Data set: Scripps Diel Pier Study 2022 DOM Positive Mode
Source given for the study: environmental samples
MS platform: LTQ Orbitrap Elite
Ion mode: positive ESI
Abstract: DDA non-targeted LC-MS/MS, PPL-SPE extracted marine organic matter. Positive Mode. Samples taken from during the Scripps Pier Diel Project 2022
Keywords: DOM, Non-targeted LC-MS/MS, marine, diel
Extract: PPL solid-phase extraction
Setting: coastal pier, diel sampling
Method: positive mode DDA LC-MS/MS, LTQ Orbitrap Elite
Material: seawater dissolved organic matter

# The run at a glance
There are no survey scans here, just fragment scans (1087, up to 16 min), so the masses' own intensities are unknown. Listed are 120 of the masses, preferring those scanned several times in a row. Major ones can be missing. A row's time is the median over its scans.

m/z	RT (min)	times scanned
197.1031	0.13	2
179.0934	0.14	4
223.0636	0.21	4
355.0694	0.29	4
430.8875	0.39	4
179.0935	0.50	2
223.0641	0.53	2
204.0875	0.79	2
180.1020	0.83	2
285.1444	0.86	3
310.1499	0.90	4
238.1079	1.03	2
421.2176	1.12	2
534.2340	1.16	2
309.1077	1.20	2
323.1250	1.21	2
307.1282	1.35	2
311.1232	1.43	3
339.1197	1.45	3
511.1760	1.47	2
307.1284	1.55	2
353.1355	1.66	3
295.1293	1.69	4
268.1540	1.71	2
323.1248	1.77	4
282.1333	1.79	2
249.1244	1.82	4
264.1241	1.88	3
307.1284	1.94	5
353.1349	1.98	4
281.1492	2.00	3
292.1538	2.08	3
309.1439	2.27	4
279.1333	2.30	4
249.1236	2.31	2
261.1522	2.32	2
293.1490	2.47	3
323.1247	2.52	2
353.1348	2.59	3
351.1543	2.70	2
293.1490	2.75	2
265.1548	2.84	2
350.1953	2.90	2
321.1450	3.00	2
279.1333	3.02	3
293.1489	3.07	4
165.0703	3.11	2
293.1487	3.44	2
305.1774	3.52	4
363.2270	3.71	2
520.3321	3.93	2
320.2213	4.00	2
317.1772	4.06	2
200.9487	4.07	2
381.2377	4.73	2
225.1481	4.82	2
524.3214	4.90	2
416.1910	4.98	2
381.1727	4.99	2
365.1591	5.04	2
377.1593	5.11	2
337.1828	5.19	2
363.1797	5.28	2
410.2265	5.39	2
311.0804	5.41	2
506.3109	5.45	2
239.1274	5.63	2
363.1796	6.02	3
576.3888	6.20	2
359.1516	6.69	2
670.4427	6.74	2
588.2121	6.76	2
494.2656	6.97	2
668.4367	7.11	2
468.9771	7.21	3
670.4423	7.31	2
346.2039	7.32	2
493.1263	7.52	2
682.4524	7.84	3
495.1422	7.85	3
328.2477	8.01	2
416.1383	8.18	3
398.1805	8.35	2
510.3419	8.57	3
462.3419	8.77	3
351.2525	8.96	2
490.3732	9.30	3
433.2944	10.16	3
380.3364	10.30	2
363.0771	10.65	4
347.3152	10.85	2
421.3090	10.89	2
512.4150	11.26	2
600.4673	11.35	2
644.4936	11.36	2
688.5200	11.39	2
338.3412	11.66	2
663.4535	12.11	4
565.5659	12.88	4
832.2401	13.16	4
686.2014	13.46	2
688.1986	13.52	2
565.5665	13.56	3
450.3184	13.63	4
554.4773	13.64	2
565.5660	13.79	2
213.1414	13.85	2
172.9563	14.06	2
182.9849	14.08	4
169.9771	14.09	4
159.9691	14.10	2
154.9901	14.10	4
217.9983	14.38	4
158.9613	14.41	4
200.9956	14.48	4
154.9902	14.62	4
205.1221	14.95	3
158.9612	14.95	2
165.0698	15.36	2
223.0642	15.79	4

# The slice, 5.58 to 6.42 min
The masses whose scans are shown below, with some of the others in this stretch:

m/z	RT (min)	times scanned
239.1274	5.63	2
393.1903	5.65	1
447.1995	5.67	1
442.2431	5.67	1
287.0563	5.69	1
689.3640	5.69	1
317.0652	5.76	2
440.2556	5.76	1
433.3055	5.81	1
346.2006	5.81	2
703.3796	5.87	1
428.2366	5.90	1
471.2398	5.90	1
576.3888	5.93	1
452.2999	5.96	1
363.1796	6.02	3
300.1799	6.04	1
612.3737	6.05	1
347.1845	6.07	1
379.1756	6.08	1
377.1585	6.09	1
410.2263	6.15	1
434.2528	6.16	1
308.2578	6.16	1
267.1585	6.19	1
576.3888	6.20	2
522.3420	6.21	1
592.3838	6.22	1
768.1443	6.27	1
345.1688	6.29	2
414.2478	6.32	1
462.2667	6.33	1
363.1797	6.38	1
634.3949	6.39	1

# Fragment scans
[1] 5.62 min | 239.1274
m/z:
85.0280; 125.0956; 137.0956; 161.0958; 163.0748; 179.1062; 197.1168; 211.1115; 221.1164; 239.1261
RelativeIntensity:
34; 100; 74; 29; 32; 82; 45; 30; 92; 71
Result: Ion C13H19O4+, likely [M+H]+ of C13H18O4; structure open. Estimated probability 0.93.
Peak formulas, by exact mass: 85.0280 = C4H5O2+ | 125.0956 = C8H13O+ | 137.0956 = C9H13O+ | 161.0958 = C11H13O+ (loss of C2H6O3) | 163.0748 = C10H11O2+ (loss of C3H8O2) | 179.1062 = C11H15O2+ (loss of C2H4O2) | 197.1168 = C11H17O3+ (loss of C2H2O) | 221.1164 = C13H17O3+ (loss of H2O) | 239.1261 = C13H19O4+ (precursor)

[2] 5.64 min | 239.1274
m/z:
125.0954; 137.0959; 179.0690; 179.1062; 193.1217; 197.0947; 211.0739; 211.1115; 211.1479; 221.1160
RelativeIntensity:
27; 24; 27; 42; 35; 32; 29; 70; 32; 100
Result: Composition C13H19O4+; not identified further. Estimated probability 0.97.
Peak formulas, by exact mass: 125.0954 = C8H13O+ | 137.0959 = C9H13O+ | 179.0690 = C10H11O3+ (loss of C3H8O) | 179.1062 = C11H15O2+ (loss of C2H4O2) | 193.1217 = C12H17O2+ (loss of CH2O2) | 221.1160 = C13H17O3+ (loss of H2O)
Candidates for C13H18O4 [M+H]+, with the chance of each: 5% Marinopyrone A, COc1c(C)c(C=CC(C)CO)oc(=O)c1C | 4% 9-Hydroxylarone, CCC(O)C=C(C)c1cc(OC)c(C)c(=O)o1 | 3% Aspidinol C, COc1cc(O)c(C(=O)CC(C)C)c(O)c1C | 88% other

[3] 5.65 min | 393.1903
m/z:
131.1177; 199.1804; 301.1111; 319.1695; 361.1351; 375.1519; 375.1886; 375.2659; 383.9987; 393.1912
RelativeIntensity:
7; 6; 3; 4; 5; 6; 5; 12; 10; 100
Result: Low-mass fragments fit 131.1177 C6H15N2O+. No formula scored well. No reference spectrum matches.

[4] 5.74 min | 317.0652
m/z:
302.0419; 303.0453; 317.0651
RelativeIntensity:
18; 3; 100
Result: Composition C16H13O7+; not identified further.

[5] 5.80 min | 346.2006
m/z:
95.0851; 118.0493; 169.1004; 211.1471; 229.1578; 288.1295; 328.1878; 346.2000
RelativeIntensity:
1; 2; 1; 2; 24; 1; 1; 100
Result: Composition C20H28NO4+; not identified further. Estimated probability 1.00.
Peak formulas, by exact mass: 95.0851 = C7H11+ | 118.0493 = C4H8NO3+ | 169.1004 = C13H13+ | 211.1471 = C16H19+ | 229.1578 = C16H21O+ | 346.2000 = C20H28NO4+ (precursor)

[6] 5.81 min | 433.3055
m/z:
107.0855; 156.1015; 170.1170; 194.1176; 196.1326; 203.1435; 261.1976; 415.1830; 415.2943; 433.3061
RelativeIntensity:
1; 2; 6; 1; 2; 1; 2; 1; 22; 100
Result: Composition C25H41N2O4+; not identified further. Estimated probability 1.00.
Peak formulas, by exact mass: 107.0855 = C8H11+ | 156.1015 = C8H14NO2+ | 170.1170 = C9H16NO2+ | 194.1176 = C11H16NO2+ | 196.1326 = C11H18NO2+ | 415.2943 = C25H39N2O3+ (loss of H2O) | 433.3061 = C25H41N2O4+ (precursor)

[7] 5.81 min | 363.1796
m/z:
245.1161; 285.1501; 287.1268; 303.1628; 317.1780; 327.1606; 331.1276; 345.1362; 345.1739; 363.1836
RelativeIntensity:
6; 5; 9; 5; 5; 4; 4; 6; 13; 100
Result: No formula scored well. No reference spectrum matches.

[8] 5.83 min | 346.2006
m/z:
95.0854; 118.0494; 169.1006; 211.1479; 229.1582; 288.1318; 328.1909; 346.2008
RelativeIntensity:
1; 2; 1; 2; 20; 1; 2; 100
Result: Composition C20H28NO4+; not identified further. Estimated probability 1.00.
Peak formulas, by exact mass: 118.0494 = C4H8NO3+ | 169.1006 = C13H13+ | 211.1479 = C16H19+ | 229.1582 = C16H21O+ | 346.2008 = C20H28NO4+ (precursor)

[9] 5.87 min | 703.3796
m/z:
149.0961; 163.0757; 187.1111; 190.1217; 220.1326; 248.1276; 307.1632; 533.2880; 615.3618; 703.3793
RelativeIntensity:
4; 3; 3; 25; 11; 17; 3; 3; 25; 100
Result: No formula scored well. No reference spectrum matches.

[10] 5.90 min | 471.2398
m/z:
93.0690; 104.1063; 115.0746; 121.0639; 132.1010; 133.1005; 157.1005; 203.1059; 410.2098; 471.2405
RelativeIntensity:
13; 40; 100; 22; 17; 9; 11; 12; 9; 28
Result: Low-mass fragments fit 157.1005 C12H13+, 133.1005 C10H13+, 132.1010 C6H14NO2+, 121.0639 C8H9O+, 115.0746 C6H11O2+, 104.1063 C5H14NO+, 93.0690 C7H9+. Often a marker: 104.1063 (choline); isomers are possible. No formula scored well. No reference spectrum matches.

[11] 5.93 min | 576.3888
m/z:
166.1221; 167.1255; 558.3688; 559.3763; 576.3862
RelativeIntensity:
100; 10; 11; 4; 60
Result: Low-mass fragments fit 166.1221 C10H16NO+. Formula candidates: C33H54NO7+ 0.31. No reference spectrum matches.

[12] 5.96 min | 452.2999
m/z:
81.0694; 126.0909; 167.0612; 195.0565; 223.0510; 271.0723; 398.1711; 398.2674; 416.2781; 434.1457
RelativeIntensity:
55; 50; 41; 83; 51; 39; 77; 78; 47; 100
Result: Mass differences fit 2 H2O to 416.2781, 3 H2O to 398.2674. Low-mass fragments fit 126.0909 C7H12NO+, 81.0694 C6H9+. No formula scored well. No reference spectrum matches.

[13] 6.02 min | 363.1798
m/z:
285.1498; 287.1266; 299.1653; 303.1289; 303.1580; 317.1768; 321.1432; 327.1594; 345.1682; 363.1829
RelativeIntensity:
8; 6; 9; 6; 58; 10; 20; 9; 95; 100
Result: Mass differences fit H2O to 345.1682, C2H4O2 to 303.1580. Formula candidates: C20H27O6+ 0.94. The first would be C20H26O6 as [M+H]+. Under C20H27O6+: fragments: 345.1682 C20H25O5+, 303.1580 C18H23O4+, 287.1266 C17H19O4+. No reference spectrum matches.

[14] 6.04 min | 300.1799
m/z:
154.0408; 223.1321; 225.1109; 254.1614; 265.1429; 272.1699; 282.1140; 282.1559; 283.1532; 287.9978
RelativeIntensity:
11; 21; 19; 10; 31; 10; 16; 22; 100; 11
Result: Ion C15H26NO5+, likely [M+NH4]+ of C15H22O5; structure open. Estimated probability 0.77.
Peak formulas, by exact mass: 154.0408 = C11H6O+• | 223.1321 = C13H19O3+ (loss of C2H7NO2) | 225.1109 = C12H17O4+ (loss of C3H9NO) | 265.1429 = C15H21O4+ (loss of H2O + NH3) | 283.1532 = C15H23O5+ (loss of NH3)

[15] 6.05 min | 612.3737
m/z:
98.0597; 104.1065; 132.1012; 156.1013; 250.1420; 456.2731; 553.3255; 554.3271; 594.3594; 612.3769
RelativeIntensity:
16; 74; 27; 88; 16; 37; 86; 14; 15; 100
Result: Low-mass fragments fit 156.1013 C8H14NO2+, 132.1012 C6H14NO2+, 104.1065 C5H14NO+, 98.0597 C5H8NO+. Often a marker: 104.1065 (choline); isomers are possible. No formula scored well. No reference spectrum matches.

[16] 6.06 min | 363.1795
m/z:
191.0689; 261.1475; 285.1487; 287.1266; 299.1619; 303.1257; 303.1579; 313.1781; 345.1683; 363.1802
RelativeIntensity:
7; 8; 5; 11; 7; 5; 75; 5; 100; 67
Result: Ion C20H27O6+, likely [M+H]+ of C20H26O6; structure open. Estimated probability 0.97.
Peak formulas, by exact mass: 191.0689 = C11H11O3+ | 261.1475 = C16H21O3+ | 287.1266 = C17H19O4+ (loss of C3H8O2) | 299.1619 = C19H23O3+ (loss of CH2O2 + H2O) | 303.1579 = C18H23O4+ (loss of C2H4O2) | 345.1683 = C20H25O5+ (loss of H2O) | 363.1802 = C20H27O6+ (precursor)

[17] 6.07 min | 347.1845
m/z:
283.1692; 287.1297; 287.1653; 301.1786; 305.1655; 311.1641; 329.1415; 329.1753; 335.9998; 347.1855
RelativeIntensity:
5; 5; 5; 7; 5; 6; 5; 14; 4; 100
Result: Composition C20H27O5+; not identified further.

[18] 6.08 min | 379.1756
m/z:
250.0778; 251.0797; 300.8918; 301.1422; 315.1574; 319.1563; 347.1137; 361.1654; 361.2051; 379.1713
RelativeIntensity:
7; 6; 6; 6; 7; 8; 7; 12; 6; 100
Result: Ion formula probably C20H27O7+. This scan alone may not settle the call. Estimated probability 0.84.
Peak formulas, by exact mass: 301.1422 = C18H21O4+ (loss of C2H6O3) | 315.1574 = C19H23O4+ (loss of CH2O2 + H2O) | 379.1713 = C20H27O7+ (precursor)

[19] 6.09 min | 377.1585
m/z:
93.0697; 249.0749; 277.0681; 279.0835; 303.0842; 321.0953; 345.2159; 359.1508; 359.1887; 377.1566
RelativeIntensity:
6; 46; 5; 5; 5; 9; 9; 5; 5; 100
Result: Ion C20H25O7+, likely [M+H]+ of C20H24O7; structure open. This scan alone may not settle the call. Estimated probability 0.84.
Peak formulas, by exact mass: 93.0697 = C7H9+ | 249.0749 = C13H13O5+ | 303.0842 = C16H15O6+ (loss of C4H10O) | 321.0953 = C16H17O7+ (loss of C4H8) | 377.1566 = C20H25O7+ (precursor)
Candidates for C20H24O7 [M+H]+, with the chance of each: 27% Ailanthone, C=C1C(O)C2(O)OCC34C(CC5C(C)=CC(=O)C(O)C5(C)C23)OC(=O)CC14 | 3% Shinjudilactone, CC1=CC(=O)C(O)C2(C)C1CC1OC(=O)CC3C(C)C4(O)C(=O)OCC13C42 | 3% COC(=O)C1(O)C=C(C)C2=CC(=O)C3(C)C4C(=O)OC(C4C)C(O)C3C21C | 67% other

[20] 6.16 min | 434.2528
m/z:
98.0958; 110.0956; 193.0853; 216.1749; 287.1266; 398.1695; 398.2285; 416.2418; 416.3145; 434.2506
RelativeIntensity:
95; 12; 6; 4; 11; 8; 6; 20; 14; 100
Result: Ion C24H36NO6+, likely [M+H]+ of C24H35NO6; structure open. Estimated probability 0.88.
Peak formulas, by exact mass: 98.0958 = C6H12N+ | 110.0956 = C7H12N+ | 193.0853 = C11H13O3+ | 287.1266 = C17H19O4+ | 416.2418 = C24H34NO5+ (loss of H2O) | 434.2506 = C24H36NO6+ (precursor)
Candidates for C24H35NO6 [M+H]+, with the chance of each: 11% CC1=CC2OC(=O)C(CN3CCCCC3)C2C(OC(=O)C(C)C)CC(C)(O)C=CC1=O | 89% other

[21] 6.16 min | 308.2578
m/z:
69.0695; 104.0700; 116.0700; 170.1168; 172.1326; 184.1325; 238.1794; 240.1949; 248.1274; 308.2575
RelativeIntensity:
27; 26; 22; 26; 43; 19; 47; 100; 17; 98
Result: Ion formula probably C19H34NO2+. Estimated probability 0.85.
Peak formulas, by exact mass: 69.0695 = C5H9+ | 104.0700 = C4H10NO2+ | 116.0700 = C5H10NO2+ | 170.1168 = C9H16NO2+ | 172.1326 = C9H18NO2+ | 184.1325 = C10H18NO2+ | 238.1794 = C14H24NO2+ (loss of C5H10) | 240.1949 = C14H26NO2+ (loss of C5H8) | 308.2575 = C19H34NO2+ (precursor)

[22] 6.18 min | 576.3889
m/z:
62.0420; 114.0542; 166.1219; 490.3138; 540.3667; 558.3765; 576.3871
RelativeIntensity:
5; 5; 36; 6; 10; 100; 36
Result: Ion formula probably C33H54NO7+. Estimated probability 0.76.
Peak formulas, by exact mass: 114.0542 = C5H8NO2+ | 166.1219 = C10H16NO+ | 490.3138 = C28H44NO6+ (loss of C5H10O) | 540.3667 = C33H50NO5+ (loss of 2 H2O) | 558.3765 = C33H52NO6+ (loss of H2O) | 576.3871 = C33H54NO7+ (precursor)

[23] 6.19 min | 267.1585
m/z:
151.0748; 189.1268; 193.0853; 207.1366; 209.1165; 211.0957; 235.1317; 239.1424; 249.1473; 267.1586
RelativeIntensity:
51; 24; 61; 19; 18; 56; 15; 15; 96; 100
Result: Composition C15H23O4+; not identified further. Estimated probability 0.99.
Peak formulas, by exact mass: 151.0748 = C9H11O2+ | 189.1268 = C13H17O+ (loss of C2H6O3) | 193.0853 = C11H13O3+ (loss of C4H10O) | 207.1366 = C13H19O2+ (loss of C2H4O2) | 209.1165 = C12H17O3+ (loss of C3H6O) | 211.0957 = C11H15O4+ (loss of C4H8) | 235.1317 = C14H19O3+ (loss of CH4O) | 249.1473 = C15H21O3+ (loss of H2O) | 267.1586 = C15H23O4+ (precursor)

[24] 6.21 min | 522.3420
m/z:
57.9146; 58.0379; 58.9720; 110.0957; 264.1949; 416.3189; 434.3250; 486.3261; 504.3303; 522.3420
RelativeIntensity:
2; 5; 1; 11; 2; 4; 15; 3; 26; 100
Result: Mass differences fit H2O to 504.3303. Formula candidates: C29H48NO7+ 0.93. The first would be C29H47NO7 as [M+H]+. Under C29H48NO7+: fragment formulas: 504.3303 C29H46NO6+, 434.3250 C26H44NO4+, 264.1949 C16H26NO2+, 110.0957 C7H12N+. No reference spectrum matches.

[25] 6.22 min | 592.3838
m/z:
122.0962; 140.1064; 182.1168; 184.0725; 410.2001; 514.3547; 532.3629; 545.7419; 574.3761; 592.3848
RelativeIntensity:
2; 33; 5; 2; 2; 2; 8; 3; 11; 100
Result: Ion formula probably C33H54NO8+. This scan alone may not settle the call. Estimated probability 0.89.
Peak formulas, by exact mass: 122.0962 = C8H12N+ | 140.1064 = C8H14NO+ | 182.1168 = C10H16NO2+ | 592.3848 = C33H54NO8+ (precursor)

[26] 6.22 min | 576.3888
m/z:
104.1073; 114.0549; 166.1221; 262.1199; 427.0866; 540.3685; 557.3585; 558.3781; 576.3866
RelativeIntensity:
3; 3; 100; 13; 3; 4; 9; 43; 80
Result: Ion formula probably C33H54NO7+. Estimated probability 0.76.
Peak formulas, by exact mass: 166.1221 = C10H16NO+ | 558.3781 = C33H52NO6+ (loss of H2O) | 576.3866 = C33H54NO7+ (precursor)

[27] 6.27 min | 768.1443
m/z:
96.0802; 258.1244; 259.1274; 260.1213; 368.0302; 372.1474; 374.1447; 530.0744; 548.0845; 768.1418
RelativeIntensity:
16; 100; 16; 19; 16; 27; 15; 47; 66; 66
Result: Low-mass fragments fit 96.0802 C6H10N+. No formula scored well. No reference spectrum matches.

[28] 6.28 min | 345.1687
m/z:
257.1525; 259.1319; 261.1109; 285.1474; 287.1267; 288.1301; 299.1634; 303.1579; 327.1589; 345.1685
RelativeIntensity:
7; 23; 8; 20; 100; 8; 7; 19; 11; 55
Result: Composition C20H25O5+; not identified further. Estimated probability 1.00.
Peak formulas, by exact mass: 257.1525 = C17H21O2+ (loss of C3H4O3) | 259.1319 = C16H19O3+ (loss of C4H6O2) | 261.1109 = C15H17O4+ (loss of C5H8O) | 285.1474 = C18H21O3+ (loss of C2H4O2) | 287.1267 = C17H19O4+ (loss of C3H6O) | 299.1634 = C19H23O3+ (loss of CH2O2) | 303.1579 = C18H23O4+ (loss of C2H2O) | 345.1685 = C20H25O5+ (precursor)

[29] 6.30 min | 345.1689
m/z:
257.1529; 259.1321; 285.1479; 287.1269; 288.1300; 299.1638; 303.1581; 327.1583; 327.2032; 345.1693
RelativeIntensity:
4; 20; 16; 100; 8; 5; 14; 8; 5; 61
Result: Composition C20H25O5+; not identified further. Estimated probability 1.00.
Peak formulas, by exact mass: 257.1529 = C17H21O2+ (loss of C3H4O3) | 259.1321 = C16H19O3+ (loss of C4H6O2) | 285.1479 = C18H21O3+ (loss of C2H4O2) | 287.1269 = C17H19O4+ (loss of C3H6O) | 299.1638 = C19H23O3+ (loss of CH2O2) | 303.1581 = C18H23O4+ (loss of C2H2O) | 327.1583 = C20H23O4+ (loss of H2O) | 345.1693 = C20H25O5+ (precursor)

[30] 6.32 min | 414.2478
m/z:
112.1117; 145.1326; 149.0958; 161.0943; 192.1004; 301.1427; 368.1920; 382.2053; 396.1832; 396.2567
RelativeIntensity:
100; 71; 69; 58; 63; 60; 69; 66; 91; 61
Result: Ion formula probably C21H36NO7+. This scan alone may not settle the call.

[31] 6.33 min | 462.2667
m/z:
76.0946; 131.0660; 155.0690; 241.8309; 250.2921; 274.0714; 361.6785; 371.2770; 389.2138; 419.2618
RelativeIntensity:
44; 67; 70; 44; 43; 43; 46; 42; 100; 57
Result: Ion formula probably C26H40NO4S+. This scan alone may not settle the call.

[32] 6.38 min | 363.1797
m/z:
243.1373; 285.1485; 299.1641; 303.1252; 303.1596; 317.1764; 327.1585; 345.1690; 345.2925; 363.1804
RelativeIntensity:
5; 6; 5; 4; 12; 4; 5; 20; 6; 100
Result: Ion C20H27O6+, likely [M+H]+ of C20H26O6; structure open. Estimated probability 0.77.
Peak formulas, by exact mass: 243.1373 = C16H19O2+ | 327.1585 = C20H23O4+ (loss of 2 H2O) | 345.1690 = C20H25O5+ (loss of H2O) | 363.1804 = C20H27O6+ (precursor)

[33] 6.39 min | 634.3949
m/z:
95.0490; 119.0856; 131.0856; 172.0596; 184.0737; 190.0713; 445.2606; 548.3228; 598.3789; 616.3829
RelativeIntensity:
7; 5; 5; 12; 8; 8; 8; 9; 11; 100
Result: Ion formula probably C35H56NO9+. Estimated probability 0.61.
Peak formulas, by exact mass: 95.0490 = C6H7O+ | 119.0856 = C9H11+ | 131.0856 = C10H11+ | 172.0596 = C7H10NO4+ | 616.3829 = C35H54NO8+ (loss of H2O)
Candidates for C35H55NO9 [M+H]+, with the chance of each: 21% CC1CCC2C(C)C(CCNC(=O)CCC3OC4OC5(C)CCC6C(C)CCC(C3C)C46OO5)OC3OC4(C)CCC1C32OO4 | 79% other

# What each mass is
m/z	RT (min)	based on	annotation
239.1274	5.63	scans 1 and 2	probably C13H18O4 [M+H]+
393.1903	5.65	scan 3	not assigned
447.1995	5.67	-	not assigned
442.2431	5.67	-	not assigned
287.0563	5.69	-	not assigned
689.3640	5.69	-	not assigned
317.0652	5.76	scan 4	probably C16H13O7+
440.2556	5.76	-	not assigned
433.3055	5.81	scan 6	C25H41N2O4+
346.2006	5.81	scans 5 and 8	C20H28NO4+
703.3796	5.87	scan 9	not assigned
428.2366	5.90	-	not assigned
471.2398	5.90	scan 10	not assigned
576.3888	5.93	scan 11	not assigned
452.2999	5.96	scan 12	not assigned
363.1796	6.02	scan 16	probably C20H26O6 [M+H]+
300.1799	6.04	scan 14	probably C15H22O5 [M+NH4]+
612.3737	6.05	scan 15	not assigned
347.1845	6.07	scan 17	probably C20H27O5+
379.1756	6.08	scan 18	tentatively C20H27O7+
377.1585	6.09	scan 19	probably C20H24O7 [M+H]+
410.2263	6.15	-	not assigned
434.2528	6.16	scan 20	probably C24H35NO6 [M+H]+
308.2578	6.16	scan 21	tentatively C19H34NO2+
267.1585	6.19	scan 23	C15H23O4+
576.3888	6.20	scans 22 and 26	tentatively C33H54NO7+
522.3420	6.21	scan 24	not assigned
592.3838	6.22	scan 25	tentatively C33H54NO8+
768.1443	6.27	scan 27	not assigned
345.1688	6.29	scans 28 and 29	C20H25O5+
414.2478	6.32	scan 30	tentatively C21H36NO7+
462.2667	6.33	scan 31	tentatively C26H40NO4S+
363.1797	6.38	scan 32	probably C20H26O6 [M+H]+
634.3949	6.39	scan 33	tentatively C35H56NO9+